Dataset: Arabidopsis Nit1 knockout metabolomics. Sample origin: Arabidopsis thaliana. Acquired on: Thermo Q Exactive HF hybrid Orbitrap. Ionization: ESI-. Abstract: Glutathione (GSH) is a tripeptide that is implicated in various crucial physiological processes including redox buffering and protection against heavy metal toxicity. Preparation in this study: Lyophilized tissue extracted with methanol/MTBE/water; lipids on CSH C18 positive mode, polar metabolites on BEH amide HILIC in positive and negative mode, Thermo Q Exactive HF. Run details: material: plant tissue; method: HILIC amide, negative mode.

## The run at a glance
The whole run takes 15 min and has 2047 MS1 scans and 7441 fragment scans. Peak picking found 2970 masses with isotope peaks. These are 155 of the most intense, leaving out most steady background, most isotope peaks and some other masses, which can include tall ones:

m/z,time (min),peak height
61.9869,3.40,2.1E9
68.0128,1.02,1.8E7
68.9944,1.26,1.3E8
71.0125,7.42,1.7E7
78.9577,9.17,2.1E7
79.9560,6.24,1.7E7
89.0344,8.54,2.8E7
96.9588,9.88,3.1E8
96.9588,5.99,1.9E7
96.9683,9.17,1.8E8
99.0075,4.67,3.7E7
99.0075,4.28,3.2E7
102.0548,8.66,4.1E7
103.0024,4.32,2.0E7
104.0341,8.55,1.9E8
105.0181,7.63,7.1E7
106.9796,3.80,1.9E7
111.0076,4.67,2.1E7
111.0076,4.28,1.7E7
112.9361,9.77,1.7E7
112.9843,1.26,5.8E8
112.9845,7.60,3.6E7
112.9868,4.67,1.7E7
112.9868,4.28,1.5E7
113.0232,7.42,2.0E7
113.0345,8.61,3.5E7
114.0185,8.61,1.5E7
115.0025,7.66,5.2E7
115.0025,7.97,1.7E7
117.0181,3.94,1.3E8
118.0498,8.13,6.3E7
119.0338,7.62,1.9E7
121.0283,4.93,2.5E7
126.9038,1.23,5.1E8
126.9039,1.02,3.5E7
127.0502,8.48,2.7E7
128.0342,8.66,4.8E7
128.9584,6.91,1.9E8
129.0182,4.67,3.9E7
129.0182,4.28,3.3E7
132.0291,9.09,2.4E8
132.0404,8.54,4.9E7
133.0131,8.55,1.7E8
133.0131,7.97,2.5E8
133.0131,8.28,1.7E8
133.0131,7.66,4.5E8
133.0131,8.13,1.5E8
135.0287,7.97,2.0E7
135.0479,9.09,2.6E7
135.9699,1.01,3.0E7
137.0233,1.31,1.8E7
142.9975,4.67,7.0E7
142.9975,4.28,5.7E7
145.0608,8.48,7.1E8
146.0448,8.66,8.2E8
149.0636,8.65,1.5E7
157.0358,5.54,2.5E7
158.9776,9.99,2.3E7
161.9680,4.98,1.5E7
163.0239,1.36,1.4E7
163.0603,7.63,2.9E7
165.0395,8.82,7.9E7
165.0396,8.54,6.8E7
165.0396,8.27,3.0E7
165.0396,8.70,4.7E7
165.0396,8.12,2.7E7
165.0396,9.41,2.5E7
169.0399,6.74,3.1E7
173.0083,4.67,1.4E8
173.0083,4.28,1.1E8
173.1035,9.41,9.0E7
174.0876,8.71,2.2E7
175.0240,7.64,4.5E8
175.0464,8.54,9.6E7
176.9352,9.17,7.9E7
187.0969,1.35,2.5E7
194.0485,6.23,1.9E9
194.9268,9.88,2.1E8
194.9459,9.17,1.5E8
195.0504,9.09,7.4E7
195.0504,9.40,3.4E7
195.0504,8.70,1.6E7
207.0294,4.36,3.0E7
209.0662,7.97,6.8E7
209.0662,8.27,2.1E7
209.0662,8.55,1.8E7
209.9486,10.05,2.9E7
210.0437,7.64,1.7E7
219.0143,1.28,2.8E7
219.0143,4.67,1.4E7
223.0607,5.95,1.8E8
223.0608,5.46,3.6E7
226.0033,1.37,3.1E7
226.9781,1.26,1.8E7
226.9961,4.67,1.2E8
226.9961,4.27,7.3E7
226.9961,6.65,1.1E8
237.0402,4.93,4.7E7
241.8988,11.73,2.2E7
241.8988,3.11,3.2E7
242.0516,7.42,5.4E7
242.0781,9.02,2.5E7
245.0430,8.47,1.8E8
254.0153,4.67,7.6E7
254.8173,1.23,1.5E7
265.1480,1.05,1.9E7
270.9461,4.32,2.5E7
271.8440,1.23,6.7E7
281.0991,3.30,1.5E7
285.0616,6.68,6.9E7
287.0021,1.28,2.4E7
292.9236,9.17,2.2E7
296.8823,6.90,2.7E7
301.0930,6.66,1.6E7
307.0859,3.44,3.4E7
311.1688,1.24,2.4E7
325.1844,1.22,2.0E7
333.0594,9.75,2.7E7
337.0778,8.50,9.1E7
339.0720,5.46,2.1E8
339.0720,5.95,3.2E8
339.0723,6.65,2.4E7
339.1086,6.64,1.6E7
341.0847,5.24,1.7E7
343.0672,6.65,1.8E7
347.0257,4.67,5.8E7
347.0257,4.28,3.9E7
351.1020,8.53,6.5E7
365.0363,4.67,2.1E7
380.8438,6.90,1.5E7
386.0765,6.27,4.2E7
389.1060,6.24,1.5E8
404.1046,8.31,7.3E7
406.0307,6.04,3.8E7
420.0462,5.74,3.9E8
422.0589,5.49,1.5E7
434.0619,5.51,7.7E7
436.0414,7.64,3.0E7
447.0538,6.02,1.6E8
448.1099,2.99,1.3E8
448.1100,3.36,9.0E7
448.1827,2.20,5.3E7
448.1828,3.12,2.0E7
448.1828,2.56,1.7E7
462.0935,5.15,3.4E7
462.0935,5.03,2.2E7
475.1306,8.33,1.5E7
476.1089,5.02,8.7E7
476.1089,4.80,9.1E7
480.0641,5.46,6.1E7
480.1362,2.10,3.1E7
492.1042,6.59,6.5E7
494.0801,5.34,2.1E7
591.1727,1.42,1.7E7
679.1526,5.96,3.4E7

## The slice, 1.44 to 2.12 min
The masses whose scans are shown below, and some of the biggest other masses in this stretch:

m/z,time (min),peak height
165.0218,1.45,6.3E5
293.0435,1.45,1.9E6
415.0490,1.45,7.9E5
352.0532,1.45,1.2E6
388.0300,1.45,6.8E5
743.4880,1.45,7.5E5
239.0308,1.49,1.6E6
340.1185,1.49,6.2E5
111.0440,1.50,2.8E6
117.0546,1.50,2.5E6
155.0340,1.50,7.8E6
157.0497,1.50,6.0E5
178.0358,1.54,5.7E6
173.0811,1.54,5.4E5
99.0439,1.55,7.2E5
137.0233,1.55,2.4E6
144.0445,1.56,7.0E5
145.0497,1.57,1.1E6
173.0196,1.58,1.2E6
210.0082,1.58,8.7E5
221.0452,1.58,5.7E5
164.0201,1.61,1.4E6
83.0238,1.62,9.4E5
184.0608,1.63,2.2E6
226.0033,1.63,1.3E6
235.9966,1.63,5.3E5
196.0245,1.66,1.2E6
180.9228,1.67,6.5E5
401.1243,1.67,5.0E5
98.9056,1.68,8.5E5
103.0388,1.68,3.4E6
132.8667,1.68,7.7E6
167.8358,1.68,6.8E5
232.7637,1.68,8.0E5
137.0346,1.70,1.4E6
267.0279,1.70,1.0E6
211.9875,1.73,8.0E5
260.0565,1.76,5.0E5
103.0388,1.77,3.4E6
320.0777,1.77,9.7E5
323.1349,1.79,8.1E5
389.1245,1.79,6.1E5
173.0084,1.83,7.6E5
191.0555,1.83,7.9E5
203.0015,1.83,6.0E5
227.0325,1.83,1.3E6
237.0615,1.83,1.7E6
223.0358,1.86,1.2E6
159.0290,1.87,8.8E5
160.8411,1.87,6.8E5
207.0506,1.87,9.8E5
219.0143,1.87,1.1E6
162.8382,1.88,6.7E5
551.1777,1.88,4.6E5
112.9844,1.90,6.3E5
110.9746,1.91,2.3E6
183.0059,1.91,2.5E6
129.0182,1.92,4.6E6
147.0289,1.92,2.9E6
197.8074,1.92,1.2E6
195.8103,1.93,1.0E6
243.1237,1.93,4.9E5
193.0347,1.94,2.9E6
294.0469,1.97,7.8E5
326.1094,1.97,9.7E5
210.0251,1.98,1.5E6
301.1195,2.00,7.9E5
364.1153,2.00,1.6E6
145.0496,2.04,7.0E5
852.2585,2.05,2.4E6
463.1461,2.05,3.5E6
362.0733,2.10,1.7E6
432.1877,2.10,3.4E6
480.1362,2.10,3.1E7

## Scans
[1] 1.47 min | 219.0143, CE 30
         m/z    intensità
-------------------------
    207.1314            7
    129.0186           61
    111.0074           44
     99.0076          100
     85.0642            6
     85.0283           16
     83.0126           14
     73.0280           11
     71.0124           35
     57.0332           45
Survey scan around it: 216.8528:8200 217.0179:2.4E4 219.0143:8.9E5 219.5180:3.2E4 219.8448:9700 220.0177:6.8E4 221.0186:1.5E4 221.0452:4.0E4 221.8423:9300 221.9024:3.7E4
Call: The ion is C7H7O8-.
Annotated peaks:
57.0332 C3H5O-
71.0124 C3H3O2-
73.0280 C3H5O2-
83.0126 C4H3O2-
85.0283 C4H5O2-
99.0076 C4H3O3-
111.0074 C5H3O3-
129.0186 C5H5O4- loss of C2H2O4

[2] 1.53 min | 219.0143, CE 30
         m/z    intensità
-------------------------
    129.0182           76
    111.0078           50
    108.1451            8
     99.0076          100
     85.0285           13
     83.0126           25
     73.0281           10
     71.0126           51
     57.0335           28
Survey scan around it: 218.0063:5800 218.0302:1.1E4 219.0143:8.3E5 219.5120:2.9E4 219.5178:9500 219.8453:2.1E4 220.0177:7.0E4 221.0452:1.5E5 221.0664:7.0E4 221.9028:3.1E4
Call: The ion is C7H7O8-.
Annotated peaks:
57.0335 C3H5O-
71.0126 C3H3O2-
73.0281 C3H5O2-
83.0126 C4H3O2-
85.0285 C4H5O2-
99.0076 C4H3O3-
111.0078 C5H3O3-
129.0182 C5H5O4- loss of C2H2O4

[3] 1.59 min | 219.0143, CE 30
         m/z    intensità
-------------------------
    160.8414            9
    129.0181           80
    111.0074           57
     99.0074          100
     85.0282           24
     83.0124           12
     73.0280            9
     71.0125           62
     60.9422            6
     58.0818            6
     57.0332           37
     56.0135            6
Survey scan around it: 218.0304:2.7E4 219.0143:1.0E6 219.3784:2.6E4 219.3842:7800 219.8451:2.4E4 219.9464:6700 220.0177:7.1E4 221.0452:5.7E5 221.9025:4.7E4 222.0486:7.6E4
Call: The ion is C7H7O8-.
Annotated peaks:
57.0332 C3H5O-
71.0125 C3H3O2-
73.0280 C3H5O2-
83.0124 C4H3O2-
85.0282 C4H5O2-
99.0074 C4H3O3-
111.0074 C5H3O3-
129.0181 C5H5O4- loss of C2H2O4

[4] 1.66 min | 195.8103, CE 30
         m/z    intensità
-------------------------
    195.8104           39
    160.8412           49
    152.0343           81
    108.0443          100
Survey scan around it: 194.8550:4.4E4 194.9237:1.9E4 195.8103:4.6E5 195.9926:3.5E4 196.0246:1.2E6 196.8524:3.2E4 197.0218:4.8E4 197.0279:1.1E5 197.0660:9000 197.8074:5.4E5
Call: Likely inorganic or metal-containing ion. A better scan would help confirm this. The spectrum may be mixed.

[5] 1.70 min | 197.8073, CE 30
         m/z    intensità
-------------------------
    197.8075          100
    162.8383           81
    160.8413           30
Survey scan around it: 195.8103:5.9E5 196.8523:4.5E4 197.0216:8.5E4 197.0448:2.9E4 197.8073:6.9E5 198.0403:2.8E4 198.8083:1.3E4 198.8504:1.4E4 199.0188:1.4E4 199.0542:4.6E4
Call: Likely inorganic or metal-containing ion. A better scan would help confirm this.

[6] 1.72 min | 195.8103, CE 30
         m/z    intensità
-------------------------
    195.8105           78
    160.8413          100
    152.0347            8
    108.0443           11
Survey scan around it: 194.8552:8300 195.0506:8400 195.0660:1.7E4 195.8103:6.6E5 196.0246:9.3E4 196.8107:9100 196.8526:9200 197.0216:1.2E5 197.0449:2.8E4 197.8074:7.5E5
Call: Likely inorganic or metal-containing ion.

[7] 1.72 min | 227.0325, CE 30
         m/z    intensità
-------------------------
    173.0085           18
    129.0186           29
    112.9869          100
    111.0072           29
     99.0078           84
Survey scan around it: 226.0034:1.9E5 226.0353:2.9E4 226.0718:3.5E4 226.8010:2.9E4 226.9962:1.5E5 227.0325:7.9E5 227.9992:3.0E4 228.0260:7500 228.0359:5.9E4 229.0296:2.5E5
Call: Likely formula C7H12O6 ([M+Cl]-, ion C7H12ClO6-). This ion alone may not settle the call.
Annotated peaks:
99.0078 C4H3O3-
111.0072 C5H3O3-
112.9869 C4HO4-
129.0186 C5H5O4-

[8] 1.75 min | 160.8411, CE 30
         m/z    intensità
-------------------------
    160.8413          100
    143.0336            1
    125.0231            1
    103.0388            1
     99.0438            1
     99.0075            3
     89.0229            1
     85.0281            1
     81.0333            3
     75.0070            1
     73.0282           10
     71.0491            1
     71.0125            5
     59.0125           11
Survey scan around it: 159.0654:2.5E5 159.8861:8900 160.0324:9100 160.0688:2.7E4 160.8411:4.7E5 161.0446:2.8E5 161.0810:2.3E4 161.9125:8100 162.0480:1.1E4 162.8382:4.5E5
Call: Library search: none. No formula scored well.

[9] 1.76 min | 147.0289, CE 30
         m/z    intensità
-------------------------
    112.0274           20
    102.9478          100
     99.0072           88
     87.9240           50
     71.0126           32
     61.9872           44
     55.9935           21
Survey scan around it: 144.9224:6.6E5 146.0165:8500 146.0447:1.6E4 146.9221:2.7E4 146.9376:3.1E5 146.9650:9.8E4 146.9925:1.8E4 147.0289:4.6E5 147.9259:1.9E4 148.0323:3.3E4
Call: Best ion formula, uncertain: C5H7O5-. Much of the strong signal is not assigned to this ion. The spectrum may be mixed.

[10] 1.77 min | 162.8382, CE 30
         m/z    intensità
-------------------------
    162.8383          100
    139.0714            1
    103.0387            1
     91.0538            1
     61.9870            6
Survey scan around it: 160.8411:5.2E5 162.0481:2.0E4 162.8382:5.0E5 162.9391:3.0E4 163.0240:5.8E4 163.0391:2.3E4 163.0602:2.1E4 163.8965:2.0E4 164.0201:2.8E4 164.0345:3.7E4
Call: Likely inorganic or metal-containing ion. A better scan would help confirm this.

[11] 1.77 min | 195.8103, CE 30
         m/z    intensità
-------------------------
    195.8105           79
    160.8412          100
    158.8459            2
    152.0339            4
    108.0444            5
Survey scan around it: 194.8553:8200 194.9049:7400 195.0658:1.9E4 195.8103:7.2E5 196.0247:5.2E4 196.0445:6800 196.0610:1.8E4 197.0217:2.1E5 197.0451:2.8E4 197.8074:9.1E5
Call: Likely inorganic or metal-containing ion.

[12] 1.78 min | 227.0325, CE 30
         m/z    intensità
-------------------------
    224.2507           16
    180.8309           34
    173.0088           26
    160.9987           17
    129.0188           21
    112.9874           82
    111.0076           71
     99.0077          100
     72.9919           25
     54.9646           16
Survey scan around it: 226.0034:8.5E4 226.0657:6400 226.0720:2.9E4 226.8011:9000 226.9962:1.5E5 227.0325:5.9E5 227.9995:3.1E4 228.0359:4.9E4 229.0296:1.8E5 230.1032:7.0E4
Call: Likely formula C7H12O6 ([M+Cl]-, ion C7H12ClO6-). This ion alone may not settle the call.
Annotated peaks:
72.9919 C2HO3-
99.0077 C4H3O3-
111.0076 C5H3O3-
112.9874 C4HO4-
129.0188 C5H5O4-
160.9987 C6H6ClO3-

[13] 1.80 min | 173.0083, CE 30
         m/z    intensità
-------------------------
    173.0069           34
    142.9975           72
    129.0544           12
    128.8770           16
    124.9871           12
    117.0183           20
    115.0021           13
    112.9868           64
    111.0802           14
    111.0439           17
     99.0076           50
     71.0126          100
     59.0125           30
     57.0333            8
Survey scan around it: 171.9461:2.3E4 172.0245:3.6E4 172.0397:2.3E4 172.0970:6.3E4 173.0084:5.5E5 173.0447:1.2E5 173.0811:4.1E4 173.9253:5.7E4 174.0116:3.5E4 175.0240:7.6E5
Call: C6H6O6, [M-H]-: Dehydroascorbic acid or an isomer (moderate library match). O=C1OC(C(O)CO)C(=O)C1=O. Class: Organoheterocyclic compounds > Lactones.
Annotated peaks:
57.0333 C3H5O-
59.0125 C2H3O2-
71.0126 C3H3O2-
99.0076 C4H3O3- loss of C2H2O3
112.9868 C4HO4- loss of C2H4O2
115.0021 C4H3O4- loss of C2H2O2
142.9975 C5H3O5- loss of CH2O
173.0069 C6H5O6- precursor

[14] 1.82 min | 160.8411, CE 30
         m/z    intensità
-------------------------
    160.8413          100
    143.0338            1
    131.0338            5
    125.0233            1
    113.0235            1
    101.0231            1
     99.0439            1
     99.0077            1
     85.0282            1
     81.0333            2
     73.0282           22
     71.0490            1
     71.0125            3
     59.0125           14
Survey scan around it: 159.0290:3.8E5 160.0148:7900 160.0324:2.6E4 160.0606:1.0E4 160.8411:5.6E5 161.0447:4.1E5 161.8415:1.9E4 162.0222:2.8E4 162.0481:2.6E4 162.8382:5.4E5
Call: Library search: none. No formula scored well.

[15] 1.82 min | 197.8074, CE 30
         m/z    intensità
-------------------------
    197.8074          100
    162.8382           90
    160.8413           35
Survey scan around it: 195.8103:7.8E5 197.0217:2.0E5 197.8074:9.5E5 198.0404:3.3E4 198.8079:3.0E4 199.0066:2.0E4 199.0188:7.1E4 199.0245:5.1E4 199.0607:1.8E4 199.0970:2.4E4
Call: Likely inorganic or metal-containing ion. A better scan would help confirm this.

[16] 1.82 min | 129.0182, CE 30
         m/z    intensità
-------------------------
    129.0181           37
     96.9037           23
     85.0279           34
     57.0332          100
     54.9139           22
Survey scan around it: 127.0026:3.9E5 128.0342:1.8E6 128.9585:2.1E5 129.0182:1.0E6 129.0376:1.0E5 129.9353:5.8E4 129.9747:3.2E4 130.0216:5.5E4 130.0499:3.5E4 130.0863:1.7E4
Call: Best ion formula, uncertain: C5H5O4-.
Annotated peaks:
57.0332 C3H5O- loss of C2O3
85.0279 C4H5O2- loss of CO2
129.0181 C5H5O4- precursor

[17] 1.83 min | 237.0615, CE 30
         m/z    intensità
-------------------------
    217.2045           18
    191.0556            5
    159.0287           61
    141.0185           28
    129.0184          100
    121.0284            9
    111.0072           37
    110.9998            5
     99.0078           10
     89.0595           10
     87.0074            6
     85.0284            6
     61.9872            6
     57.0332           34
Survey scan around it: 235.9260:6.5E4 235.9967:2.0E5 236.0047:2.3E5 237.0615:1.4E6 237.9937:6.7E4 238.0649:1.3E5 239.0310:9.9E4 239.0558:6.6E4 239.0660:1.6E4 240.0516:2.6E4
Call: Appears at about the same time as scan 7, and together they fit one molecule, C7H12O6, as [M+Cl]- there and [M+HCOO]- here. The ion is then C8H13O8-.
Annotated peaks:
57.0332 C3H5O-
85.0284 C4H5O2-
87.0074 C3H3O3-
89.0595 C4H9O2-
99.0078 C4H3O3-
111.0072 C5H3O3-
121.0284 C7H5O2-
129.0184 C5H5O4-
141.0185 C6H5O4-
159.0287 C6H7O5- loss of C2H6O3
191.0556 C7H11O6- loss of CH2O2

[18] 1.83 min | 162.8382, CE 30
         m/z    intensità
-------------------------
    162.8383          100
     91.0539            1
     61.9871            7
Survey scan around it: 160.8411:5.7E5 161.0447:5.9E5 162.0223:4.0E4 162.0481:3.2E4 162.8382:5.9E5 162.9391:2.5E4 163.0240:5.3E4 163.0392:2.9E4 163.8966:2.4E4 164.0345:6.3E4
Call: Likely inorganic or metal-containing ion. A better scan would help confirm this.

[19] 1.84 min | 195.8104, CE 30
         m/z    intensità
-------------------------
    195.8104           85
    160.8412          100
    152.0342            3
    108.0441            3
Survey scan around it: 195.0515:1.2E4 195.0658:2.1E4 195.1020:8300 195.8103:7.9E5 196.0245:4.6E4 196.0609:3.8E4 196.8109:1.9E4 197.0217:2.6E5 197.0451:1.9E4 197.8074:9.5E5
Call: Likely inorganic or metal-containing ion.

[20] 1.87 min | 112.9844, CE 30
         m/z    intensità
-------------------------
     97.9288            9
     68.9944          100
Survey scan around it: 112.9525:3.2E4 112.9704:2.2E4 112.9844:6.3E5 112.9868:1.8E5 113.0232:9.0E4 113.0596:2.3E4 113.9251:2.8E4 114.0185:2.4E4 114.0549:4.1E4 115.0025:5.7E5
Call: Likely Trifluoroacetic acid, O=C(O)C(F)(F)F (C2HF3O2, [M-H]-).
Structure candidates for C2HF3O2 [M-H]-, most likely first:
Trifluoroacetic acid, O=C(O)C(F)(F)F, p=0.82
not listed, p=0.18
Annotated peaks:
68.9944 CF3- loss of CO2

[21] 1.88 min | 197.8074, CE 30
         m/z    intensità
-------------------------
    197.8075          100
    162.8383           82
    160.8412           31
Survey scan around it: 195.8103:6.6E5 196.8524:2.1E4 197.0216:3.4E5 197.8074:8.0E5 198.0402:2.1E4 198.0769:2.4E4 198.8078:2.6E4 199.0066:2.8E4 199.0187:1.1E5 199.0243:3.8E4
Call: Likely inorganic or metal-containing ion. A better scan would help confirm this.

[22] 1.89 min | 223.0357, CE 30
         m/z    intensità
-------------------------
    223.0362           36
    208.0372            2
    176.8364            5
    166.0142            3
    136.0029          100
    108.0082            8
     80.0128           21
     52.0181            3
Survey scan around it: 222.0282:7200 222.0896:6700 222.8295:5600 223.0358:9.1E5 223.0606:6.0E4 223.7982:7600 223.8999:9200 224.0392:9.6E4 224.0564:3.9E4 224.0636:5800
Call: Best ion formula, uncertain: C9H7N2O5-.
Annotated peaks:
80.0128 C4H2NO-
223.0362 C9H7N2O5- precursor

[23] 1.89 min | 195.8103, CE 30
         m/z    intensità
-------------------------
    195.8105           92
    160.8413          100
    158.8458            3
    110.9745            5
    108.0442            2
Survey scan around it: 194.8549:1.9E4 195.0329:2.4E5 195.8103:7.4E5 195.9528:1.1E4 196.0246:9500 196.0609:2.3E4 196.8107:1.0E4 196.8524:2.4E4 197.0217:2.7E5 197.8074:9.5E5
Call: Likely inorganic or metal-containing ion. A better scan would help confirm this.

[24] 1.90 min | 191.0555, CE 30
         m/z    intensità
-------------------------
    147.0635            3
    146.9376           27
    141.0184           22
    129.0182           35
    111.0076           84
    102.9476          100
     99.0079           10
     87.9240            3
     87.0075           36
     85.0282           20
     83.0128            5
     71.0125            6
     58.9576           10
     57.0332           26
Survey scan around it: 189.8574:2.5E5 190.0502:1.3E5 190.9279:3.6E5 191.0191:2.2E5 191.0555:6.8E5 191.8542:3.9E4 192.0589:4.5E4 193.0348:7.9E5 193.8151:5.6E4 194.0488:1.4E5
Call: The ion is C7H11O6-.
Annotated peaks:
57.0332 C3H5O-
71.0125 C3H3O2-
83.0128 C4H3O2-
85.0282 C4H5O2-
87.0075 C3H3O3-
99.0079 C4H3O3- loss of C3H8O3
111.0076 C5H3O3-
129.0182 C5H5O4- loss of C2H6O2
141.0184 C6H5O4-

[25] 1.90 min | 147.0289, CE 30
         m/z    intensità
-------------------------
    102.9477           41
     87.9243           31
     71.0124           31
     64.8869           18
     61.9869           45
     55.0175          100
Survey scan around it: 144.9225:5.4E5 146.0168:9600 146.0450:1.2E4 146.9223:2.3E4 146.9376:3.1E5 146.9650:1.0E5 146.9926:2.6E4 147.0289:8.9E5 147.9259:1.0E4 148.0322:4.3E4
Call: Best ion formula, uncertain: C5H7O5-. A better scan would help confirm this. Much of the strong signal is not assigned to this ion.

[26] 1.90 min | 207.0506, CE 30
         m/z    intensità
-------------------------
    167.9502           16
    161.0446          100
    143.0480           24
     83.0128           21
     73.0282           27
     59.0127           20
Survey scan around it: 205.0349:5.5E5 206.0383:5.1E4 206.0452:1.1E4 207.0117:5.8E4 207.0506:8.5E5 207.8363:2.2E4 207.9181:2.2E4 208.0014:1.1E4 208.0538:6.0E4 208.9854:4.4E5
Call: The ion is C7H11O7-.
Annotated peaks:
59.0127 C2H3O2-
73.0282 C3H5O2-
83.0128 C4H3O2-
161.0446 C6H9O5- loss of CH2O2

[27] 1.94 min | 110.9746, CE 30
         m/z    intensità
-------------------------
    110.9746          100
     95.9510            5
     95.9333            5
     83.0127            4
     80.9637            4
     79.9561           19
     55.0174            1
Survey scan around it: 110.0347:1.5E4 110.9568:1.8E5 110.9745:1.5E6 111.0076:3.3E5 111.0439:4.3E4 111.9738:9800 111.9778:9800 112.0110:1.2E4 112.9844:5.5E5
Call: Likely Methyl bisulfate, COS(=O)(=O)O (CH4O4S, [M-H]-). Likely class: Organic sulfuric acids and derivatives.
Structure candidates for CH4O4S [M-H]-, most likely first:
Methyl bisulfate, COS(=O)(=O)O, p=0.78
not listed, p=0.22
Annotated peaks:
80.9637 HO3S- loss of CH2O
110.9746 CH3O4S- precursor

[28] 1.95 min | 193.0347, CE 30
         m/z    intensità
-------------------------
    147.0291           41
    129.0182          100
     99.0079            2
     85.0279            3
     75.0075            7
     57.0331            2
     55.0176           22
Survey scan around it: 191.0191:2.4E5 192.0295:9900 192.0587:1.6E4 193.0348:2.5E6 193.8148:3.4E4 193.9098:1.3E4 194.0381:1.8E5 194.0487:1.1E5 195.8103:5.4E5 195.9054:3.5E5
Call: The ion is C6H9O7-.
Annotated peaks:
55.0176 C3H3O-
75.0075 C2H3O3-
129.0182 C5H5O4- loss of CH2O2 + H2O
147.0291 C5H7O5- loss of CH2O2

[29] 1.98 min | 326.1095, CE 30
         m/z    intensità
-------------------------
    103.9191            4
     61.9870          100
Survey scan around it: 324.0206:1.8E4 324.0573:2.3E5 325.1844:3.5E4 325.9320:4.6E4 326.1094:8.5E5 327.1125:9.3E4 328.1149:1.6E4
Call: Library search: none. Ranked ion formulas (unconfirmed): C11H20NO10-, score 0.62.

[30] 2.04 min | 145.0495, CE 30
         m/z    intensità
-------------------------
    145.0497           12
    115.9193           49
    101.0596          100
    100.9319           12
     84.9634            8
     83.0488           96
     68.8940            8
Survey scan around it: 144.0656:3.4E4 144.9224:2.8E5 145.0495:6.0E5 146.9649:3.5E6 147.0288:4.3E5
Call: The ion is C6H9O4-. Likely class: Fatty Acyls.
Annotated peaks:
83.0488 C5H7O- loss of CH2O3
101.0596 C5H9O2- loss of CO2
145.0497 C6H9O4- precursor

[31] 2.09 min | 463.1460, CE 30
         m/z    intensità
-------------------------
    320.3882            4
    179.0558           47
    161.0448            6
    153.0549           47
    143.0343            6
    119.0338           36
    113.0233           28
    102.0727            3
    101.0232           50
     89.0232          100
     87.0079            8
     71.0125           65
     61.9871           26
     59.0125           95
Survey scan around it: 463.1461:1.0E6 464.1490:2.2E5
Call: The ion is C19H27O13-.
Annotated peaks:
59.0125 C2H3O2-
71.0125 C3H3O2-
87.0079 C3H3O3-
89.0232 C3H5O3-
101.0232 C4H5O3-
113.0233 C5H5O3-
119.0338 C4H7O4-
143.0343 C6H7O4-
153.0549 C8H9O3-
161.0448 C6H9O5-
179.0558 C6H11O6-

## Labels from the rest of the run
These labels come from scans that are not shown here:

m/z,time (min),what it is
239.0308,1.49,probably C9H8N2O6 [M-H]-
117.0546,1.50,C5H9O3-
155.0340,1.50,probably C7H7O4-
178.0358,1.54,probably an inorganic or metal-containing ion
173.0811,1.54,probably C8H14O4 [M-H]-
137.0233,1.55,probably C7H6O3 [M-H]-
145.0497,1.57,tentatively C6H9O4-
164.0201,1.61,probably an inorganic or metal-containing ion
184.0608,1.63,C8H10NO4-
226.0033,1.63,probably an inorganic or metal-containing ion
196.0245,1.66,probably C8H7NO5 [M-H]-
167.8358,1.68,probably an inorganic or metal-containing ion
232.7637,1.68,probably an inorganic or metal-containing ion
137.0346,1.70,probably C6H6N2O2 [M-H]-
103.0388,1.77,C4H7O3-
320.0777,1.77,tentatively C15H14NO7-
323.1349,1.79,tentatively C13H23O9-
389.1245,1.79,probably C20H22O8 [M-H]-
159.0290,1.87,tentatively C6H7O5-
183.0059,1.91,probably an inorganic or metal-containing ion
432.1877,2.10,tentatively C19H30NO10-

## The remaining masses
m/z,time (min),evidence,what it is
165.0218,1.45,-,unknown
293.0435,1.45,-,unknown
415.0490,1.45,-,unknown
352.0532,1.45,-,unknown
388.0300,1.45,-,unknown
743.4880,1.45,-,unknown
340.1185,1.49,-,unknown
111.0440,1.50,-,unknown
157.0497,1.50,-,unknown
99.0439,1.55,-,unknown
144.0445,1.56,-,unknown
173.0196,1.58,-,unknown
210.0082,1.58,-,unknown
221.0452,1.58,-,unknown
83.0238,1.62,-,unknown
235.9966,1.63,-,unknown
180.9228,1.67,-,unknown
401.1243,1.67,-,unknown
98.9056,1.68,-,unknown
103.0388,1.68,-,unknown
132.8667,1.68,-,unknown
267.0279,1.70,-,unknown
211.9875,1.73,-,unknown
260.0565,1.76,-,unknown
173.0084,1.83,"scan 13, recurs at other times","tentatively Dehydroascorbic acid or an isomer, C6H6O6 [M-H]- (perhaps background, or a peak's tail)"
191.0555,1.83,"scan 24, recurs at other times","C7H11O6- (perhaps background, or a peak's tail)"
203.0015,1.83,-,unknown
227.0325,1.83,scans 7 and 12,probably C7H12O6 [M+Cl]-
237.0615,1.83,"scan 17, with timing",probably [M+HCOO]- of the molecule that gives 227.0325 (C7H12O6)
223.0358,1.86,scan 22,tentatively C9H7N2O5-
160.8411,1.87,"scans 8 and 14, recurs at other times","unknown (perhaps background, or a peak's tail)"
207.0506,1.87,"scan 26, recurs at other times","C7H11O7- (perhaps background, or a peak's tail)"
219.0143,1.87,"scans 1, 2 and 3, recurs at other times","C7H7O8- (perhaps background, or a peak's tail)"
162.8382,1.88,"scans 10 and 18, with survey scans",probably an isotope peak of 160.8411
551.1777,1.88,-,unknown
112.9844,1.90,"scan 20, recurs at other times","likely Trifluoroacetic acid, C2HF3O2 [M-H]-, usually a lab contaminant (perhaps background, or a peak's tail)"
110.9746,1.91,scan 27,"likely Methyl bisulfate, CH4O4S [M-H]-"
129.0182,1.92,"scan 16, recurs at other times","tentatively C5H5O4- (perhaps background, or a peak's tail)"
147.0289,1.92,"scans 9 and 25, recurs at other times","tentatively C5H7O5- (the spectrum may be mixed) (perhaps background, or a peak's tail)"
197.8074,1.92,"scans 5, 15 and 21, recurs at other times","probably an inorganic or metal-containing ion (perhaps background, or a peak's tail)"
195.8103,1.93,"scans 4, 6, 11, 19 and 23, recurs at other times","probably an inorganic or metal-containing ion (perhaps background, or a peak's tail)"
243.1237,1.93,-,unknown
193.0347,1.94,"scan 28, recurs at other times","C6H9O7- (perhaps background, or a peak's tail)"
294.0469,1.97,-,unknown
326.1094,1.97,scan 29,unknown
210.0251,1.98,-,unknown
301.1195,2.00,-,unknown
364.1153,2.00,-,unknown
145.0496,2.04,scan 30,C6H9O4-
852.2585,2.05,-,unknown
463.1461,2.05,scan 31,C19H27O13-
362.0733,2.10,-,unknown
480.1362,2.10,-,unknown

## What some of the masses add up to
- At 1.83 min, 2 masses probably come from one molecule, C7H12O6: 227.0325 [M+Cl]- and 237.0615 [M+HCOO]-.